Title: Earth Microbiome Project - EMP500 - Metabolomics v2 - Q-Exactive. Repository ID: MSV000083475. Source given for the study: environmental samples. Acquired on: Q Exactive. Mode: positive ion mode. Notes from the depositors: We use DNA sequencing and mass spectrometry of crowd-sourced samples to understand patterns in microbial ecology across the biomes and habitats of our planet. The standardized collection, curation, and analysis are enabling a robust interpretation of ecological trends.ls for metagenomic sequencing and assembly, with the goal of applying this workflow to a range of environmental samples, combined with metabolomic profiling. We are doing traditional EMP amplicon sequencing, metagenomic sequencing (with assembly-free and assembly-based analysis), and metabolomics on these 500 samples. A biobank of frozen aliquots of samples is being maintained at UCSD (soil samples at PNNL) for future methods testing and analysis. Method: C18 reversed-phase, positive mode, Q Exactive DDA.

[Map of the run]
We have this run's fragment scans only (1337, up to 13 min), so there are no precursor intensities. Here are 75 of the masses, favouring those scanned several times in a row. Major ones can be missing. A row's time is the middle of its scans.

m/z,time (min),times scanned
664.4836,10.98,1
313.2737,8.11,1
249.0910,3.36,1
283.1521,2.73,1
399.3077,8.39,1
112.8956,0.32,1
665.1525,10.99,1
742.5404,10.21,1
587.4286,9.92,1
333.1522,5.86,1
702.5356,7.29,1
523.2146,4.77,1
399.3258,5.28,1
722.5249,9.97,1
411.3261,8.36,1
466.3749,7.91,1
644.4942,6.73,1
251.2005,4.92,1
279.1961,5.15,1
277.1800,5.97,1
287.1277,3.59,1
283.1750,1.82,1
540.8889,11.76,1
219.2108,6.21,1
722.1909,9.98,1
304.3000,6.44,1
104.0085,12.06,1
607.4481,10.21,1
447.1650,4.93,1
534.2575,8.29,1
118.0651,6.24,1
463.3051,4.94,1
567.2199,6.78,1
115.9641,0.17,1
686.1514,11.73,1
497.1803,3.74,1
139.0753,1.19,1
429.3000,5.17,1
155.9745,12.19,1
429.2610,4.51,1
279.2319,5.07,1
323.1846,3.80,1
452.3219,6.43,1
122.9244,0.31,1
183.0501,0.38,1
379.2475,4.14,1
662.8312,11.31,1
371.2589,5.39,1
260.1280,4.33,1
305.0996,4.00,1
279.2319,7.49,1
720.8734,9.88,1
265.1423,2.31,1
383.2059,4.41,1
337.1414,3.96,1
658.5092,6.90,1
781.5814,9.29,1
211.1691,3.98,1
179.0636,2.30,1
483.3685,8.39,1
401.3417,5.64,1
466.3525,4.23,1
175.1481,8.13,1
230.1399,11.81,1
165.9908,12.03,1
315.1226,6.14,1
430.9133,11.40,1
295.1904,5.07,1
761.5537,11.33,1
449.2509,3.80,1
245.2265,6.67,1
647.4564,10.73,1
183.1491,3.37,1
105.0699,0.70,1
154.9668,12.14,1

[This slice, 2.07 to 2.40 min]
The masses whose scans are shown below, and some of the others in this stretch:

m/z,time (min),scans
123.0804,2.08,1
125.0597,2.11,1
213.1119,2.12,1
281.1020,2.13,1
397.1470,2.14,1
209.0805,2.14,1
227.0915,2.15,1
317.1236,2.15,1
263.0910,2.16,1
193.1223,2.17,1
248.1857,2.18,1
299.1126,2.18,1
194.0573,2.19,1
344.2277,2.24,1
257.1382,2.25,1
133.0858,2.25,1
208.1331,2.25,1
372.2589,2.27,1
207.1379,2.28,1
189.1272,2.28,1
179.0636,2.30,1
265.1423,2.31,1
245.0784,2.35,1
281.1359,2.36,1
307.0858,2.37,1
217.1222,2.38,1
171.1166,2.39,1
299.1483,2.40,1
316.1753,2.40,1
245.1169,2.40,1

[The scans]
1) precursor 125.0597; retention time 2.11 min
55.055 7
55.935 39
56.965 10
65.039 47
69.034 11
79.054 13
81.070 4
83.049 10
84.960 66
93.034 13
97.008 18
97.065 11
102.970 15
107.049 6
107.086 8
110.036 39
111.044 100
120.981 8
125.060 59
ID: Ion formula C7H9O2+; adduct and structure open. Possibly formed in the source.
Peaks: 55.055 C4H7+ loss of C3H2O2; 65.039 C5H5+ loss of C2H4O2; 69.034 C4H5O+ loss of C3H4O; 79.054 C6H7+ loss of CH2O2; 81.070 C6H9+ loss of CO2; 83.049 C5H7O+ loss of C2H2O; 93.034 C6H5O+ loss of CH4O; 97.065 C6H9O+ loss of CO; 107.049 C7H7O+ loss of H2O; 110.036 C6H6O2+•; 111.044 C6H7O2+ loss of CH2; 125.060 C7H9O2+ (precursor)

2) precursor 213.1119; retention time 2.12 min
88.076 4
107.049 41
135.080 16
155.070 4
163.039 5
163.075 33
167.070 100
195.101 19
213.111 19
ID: Tentatively 4-(3-hydroxypropyl)-2,6-dimethoxyphenol, COc1cc(CCCO)cc(OC)c1O (C11H16O4, [M+H]+). Likely class: Phenols.
Peaks: 107.049 C7H7O+ loss of C4H10O3; 135.080 C9H11O+ loss of C2H6O3; 155.070 C8H11O3+ loss of C3H6O; 163.075 C10H11O2+; 167.070 C9H11O3+ loss of C2H6O; 195.101 C11H15O3+ loss of H2O; 213.111 C11H17O4+ (precursor)
Ranked candidates for C11H16O4 [M+H]+: 4-(3-hydroxypropyl)-2,6-dimethoxyphenol, COc1cc(CCCO)cc(OC)c1O, p=0.68; not listed, p=0.32

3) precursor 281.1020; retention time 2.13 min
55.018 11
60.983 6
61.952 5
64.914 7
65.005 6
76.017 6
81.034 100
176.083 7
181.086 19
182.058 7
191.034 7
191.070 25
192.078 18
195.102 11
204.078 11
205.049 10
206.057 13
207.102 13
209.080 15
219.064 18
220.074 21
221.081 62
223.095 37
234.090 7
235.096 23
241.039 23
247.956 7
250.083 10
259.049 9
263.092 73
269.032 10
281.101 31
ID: Ion formula C14H17O6+; adduct and structure open.
Peaks: 55.018 C3H3O+; 81.034 C5H5O+; 181.086 C10H13O3+ loss of C4H4O3; 191.034 C10H7O4+ loss of C4H10O2; 191.070 C11H11O3+ loss of C3H6O3; 192.078 C11H12O3+•; 195.102 C11H15O3+ loss of C3H2O3; 204.078 C12H12O3+•; 205.049 C11H9O4+ loss of C3H8O2; 206.057 C11H10O4+•; 207.102 C12H15O3+ loss of C2H2O3; 209.080 C11H13O4+ loss of C3H4O2; 220.074 C12H12O4+•; 221.081 C12H13O4+ loss of C2H4O2; 235.096 C13H15O4+ loss of CH2O2; 250.083 C13H14O5+•; 263.092 C14H15O5+ loss of H2O; 281.101 C14H17O6+ (precursor)

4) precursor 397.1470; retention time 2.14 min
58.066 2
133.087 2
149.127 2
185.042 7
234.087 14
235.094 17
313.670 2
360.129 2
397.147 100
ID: [M+Na]+ of C17H26O9; a weak lead is Dihydrosyringin, COc1cc(CCCO)cc(OC)c1OC1OC(CO)C(O)C(O)C1O or something close to it. Likely class: Organooxygen compounds.
Peaks: 185.042 C6H10NaO5+; 234.087 C11H15NaO4+•; 235.094 C11H16NaO4+ loss of C6H10O5; 397.147 C17H26NaO9+ (precursor)

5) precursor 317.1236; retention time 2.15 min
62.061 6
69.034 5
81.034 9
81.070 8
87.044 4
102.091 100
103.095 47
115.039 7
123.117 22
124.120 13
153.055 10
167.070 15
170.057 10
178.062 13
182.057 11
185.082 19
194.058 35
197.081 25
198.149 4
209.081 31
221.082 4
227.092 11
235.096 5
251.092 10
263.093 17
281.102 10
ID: Ion C14H21O8+, likely [M+H]+ of C14H20O8; structure open.
Peaks: 69.034 C4H5O+; 81.034 C5H5O+; 81.070 C6H9+; 87.044 C4H7O2+; 115.039 C5H7O3+; 123.117 C9H15+ loss of C5H6O8; 153.055 C8H9O3+ loss of C6H12O5; 167.070 C9H11O3+ loss of C5H10O5; 170.057 C8H10O4+•; 178.062 C10H10O3+•; 182.057 C9H10O4+•; 185.082 C9H13O4+ loss of C5H8O4; 194.058 C10H10O4+•; 197.081 C10H13O4+ loss of C4H8O4; 209.081 C11H13O4+ loss of C3H8O4; 235.096 C13H15O4+; 251.092 C13H15O5+; 281.102 C14H17O6+ loss of 2 H2O

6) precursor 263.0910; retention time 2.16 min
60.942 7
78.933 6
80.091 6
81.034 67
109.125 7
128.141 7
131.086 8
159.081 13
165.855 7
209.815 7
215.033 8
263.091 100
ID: Ion formula C14H15O5+; adduct and structure open. A better scan would help confirm this.
Peaks: 81.034 C5H5O+ loss of C9H10O4; 131.086 C10H11+ loss of C4H4O5; 159.081 C11H11O+ loss of C3H4O4; 215.033 C12H7O4+; 263.091 C14H15O5+ (precursor)
Ranked candidates for C14H14O5 [M+H]+: 5-[(3,4,5-trimethoxyphenyl)methylidene]furan-2-one, COc1cc(C=C2C=CC(=O)O2)cc(OC)c1OC, p=0.12; not listed, p=0.88

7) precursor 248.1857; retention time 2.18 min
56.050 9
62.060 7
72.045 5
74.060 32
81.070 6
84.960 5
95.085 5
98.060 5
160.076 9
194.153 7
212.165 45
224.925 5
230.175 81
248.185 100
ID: Ion C12H26NO4+, likely [M+H]+ of C12H25NO4; structure open.
Peaks: 56.050 C3H6N+ loss of C9H20O4; 62.060 C2H8NO+ loss of C10H18O3; 72.045 C3H6NO+ loss of C9H20O3; 74.060 C3H8NO+ loss of C9H18O3; 81.070 C6H9+; 95.085 C7H11+; 98.060 C5H8NO+; 194.153 C12H20NO+ loss of 3 H2O; 212.165 C12H22NO2+ loss of 2 H2O; 230.175 C12H24NO3+ loss of H2O; 248.185 C12H26NO4+ (precursor)

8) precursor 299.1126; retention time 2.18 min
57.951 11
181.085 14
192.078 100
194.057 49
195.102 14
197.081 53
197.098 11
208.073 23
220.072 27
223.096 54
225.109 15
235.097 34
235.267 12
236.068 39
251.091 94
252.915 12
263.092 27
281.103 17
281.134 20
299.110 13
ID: Tentative composition C14H19O7+.
Peaks: 181.085 C10H13O3+ loss of C4H6O4; 192.078 C11H12O3+•; 194.057 C10H10O4+•; 195.102 C11H15O3+ loss of C3H4O4; 197.081 C10H13O4+ loss of C4H6O3; 208.073 C11H12O4+•; 220.072 C12H12O4+•; 223.096 C12H15O4+ loss of C2H4O3; 235.097 C13H15O4+ loss of CH2O2 + H2O; 236.068 C12H12O5+•; 251.091 C13H15O5+ loss of CH4O2; 263.092 C14H15O5+ loss of 2 H2O; 281.103 C14H17O6+ loss of H2O; 299.110 C14H19O7+ (precursor)

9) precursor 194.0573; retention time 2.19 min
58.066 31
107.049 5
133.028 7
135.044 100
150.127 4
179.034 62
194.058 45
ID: Low-mass fragments fit 58.066 C3H8N+. Ranked ion formulas (unconfirmed): C6H13NO4P+, score 0.13.

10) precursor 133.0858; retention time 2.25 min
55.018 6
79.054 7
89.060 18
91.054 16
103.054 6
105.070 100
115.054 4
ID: Ion formula C6H13O3+; adduct and structure open. A better scan would help confirm this.

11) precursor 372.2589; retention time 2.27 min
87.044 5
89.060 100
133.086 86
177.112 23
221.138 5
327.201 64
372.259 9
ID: Ion C16H38NO8+, likely [M+NH4]+ of C16H34O8; structure open. Likely class: Organooxygen compounds.
Peaks: 87.044 C4H7O2+; 89.060 C4H9O2+; 133.086 C6H13O3+; 177.112 C8H17O4+; 327.201 C14H31O8+ loss of C2H7N; 372.259 C16H38NO8+ (precursor)
Ranked candidates for C16H34O8 [M+NH4]+: CCOCCOCCOCCOCCOCCOCCOCCO, p=0.20; not listed, p=0.80

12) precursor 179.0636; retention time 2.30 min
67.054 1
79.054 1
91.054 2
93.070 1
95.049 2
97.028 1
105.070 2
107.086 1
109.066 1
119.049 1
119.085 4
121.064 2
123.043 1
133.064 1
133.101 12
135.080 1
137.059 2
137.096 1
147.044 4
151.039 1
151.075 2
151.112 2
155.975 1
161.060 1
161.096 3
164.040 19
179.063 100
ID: Low-mass fragments fit 119.085 C9H11+, 105.070 C8H9+, 93.070 C7H9+, 91.054 C7H7+.

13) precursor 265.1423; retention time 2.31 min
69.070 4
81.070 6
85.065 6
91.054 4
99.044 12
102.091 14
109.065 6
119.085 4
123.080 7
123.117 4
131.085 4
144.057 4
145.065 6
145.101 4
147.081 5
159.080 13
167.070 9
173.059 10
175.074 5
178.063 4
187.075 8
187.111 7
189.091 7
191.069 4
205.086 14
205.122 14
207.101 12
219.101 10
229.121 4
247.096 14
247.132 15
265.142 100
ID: Tentative composition C15H21O4+. A better scan would help confirm this.
Peaks: 69.070 C5H9+ loss of C10H12O4; 81.070 C6H9+ loss of C9H12O4; 85.065 C5H9O+ loss of C10H12O3; 91.054 C7H7+ loss of C8H14O4; 99.044 C5H7O2+ loss of C10H14O2; 109.065 C7H9O+ loss of C8H12O3; 119.085 C9H11+ loss of C6H10O4; 123.080 C8H11O+ loss of C7H10O3; 123.117 C9H15+ loss of C6H6O4; 131.085 C10H11+ loss of C5H10O4; 144.057 C10H8O+•; 145.065 C10H9O+ loss of C5H12O3; 145.101 C11H13+ loss of C4H8O4; 147.081 C10H11O+ loss of C5H10O3; 159.080 C11H11O+ loss of C4H10O3; 167.070 C9H11O3+ loss of C6H10O; 178.063 C10H10O3+•; 187.075 C12H11O2+; 187.111 C13H15O+ loss of C2H6O3; 189.091 C12H13O2+ loss of C3H8O2; 205.086 C12H13O3+ loss of C3H8O; 205.122 C13H17O2+ loss of C2H4O2; 207.101 C12H15O3+ loss of C3H6O; 219.101 C13H15O3+ loss of C2H6O; 229.121 C15H17O2+ loss of 2 H2O; 247.132 C15H19O3+ loss of H2O; 265.142 C15H21O4+ (precursor)

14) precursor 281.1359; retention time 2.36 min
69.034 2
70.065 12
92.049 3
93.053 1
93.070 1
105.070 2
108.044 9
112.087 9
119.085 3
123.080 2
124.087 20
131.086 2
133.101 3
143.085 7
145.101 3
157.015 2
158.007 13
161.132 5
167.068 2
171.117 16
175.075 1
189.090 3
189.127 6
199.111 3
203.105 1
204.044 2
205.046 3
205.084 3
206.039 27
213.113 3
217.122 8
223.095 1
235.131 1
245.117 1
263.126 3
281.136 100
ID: Low-mass fragments fit 171.117 C13H15+, 145.101 C11H13+, 143.085 C11H11+, 131.086 C10H11+, 124.087 C6H10N3+, 123.080 C8H11O+, 119.085 C9H11+, 112.087 C5H10N3+, 108.044 C6H6NO+, 105.070 C8H9+, 93.070 C7H9+, 92.049 C6H6N+, 70.065 C4H8N+, 69.034 C4H5O+.

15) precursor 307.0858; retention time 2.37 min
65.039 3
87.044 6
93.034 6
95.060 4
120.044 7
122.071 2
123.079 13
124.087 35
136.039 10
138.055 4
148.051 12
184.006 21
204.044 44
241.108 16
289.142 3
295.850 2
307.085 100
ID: Likely Cc1cc(C)nc(NS(=O)(=O)c2ccc(NC=O)cc2)n1 (C13H14N4O3S, [M+H]+). Likely class: Benzene and substituted derivatives.
Peaks: 65.039 C5H5+; 87.044 C4H7O2+; 93.034 C6H5O+; 95.060 C5H7N2+; 120.044 C7H6NO+ loss of C6H9N3O2S; 122.071 C6H8N3+ loss of C7H7NO3S; 123.079 C6H9N3+•; 124.087 C6H10N3+ loss of C7H5NO3S; 136.039 C7H6NO2+ loss of C6H9N3OS; 138.055 C7H8NO2+ loss of C6H7N3OS; 148.051 C7H6N3O+ loss of C6H9NO2S; 184.006 C7H6NO3S+ loss of C6H9N3; 204.044 C6H10N3O3S+ loss of C7H5N; 241.108 C13H13N4O+ loss of H2O2S; 307.085 C13H15N4O3S+ (precursor)
Ranked candidates for C13H14N4O3S [M+H]+: Cc1cc(C)nc(NS(=O)(=O)c2ccc(NC=O)cc2)n1, p=0.73; not listed, p=0.27

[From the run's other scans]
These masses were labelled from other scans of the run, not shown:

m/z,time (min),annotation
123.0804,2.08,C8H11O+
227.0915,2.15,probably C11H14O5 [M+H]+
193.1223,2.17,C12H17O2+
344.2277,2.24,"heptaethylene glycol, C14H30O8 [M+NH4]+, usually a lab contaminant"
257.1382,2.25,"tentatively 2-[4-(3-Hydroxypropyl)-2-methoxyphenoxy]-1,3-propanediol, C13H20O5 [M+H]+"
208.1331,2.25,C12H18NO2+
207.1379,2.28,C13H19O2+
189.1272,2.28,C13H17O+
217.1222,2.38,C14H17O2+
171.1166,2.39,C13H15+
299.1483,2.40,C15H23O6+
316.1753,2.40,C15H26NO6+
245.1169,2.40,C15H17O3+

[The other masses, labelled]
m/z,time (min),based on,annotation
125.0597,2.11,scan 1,C7H9O2+
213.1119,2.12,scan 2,"tentatively 4-(3-hydroxypropyl)-2,6-dimethoxyphenol, C11H16O4 [M+H]+"
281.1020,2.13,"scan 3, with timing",probably [M+H-2H2O]+ of the molecule that gives 317.1236 (C14H20O8)
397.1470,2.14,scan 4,"tentatively Dihydrosyringin or an isomer, C17H26O9 [M+Na]+"
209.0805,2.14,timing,probably [M+H-H2O]+ of the molecule that gives 227.0915 (C11H14O5)
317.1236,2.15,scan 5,probably C14H20O8 [M+H]+
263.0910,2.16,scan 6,probably C14H15O5+
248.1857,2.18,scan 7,probably C12H25NO4 [M+H]+
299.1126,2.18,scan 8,tentatively C14H19O7+
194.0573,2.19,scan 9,unlabelled
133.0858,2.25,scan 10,probably C6H13O3+
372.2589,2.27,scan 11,probably C16H34O8 [M+NH4]+
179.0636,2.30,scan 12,unlabelled
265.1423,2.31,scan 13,tentatively C15H21O4+
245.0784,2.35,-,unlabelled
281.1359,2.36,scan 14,unlabelled
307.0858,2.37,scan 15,"likely Cc1cc(C)nc(NS(=O)(=O)c2ccc(NC=O)cc2)n1, C13H14N4O3S [M+H]+"

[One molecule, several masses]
- At 2.15 min, 2 masses probably come from one molecule, C11H14O5: 227.0915 [M+H]+ and 209.0805 [M+H-H2O]+.
- At 2.15 min, 2 masses probably come from one molecule, C14H20O8: 317.1236 [M+H]+ and 281.1020 [M+H-2H2O]+.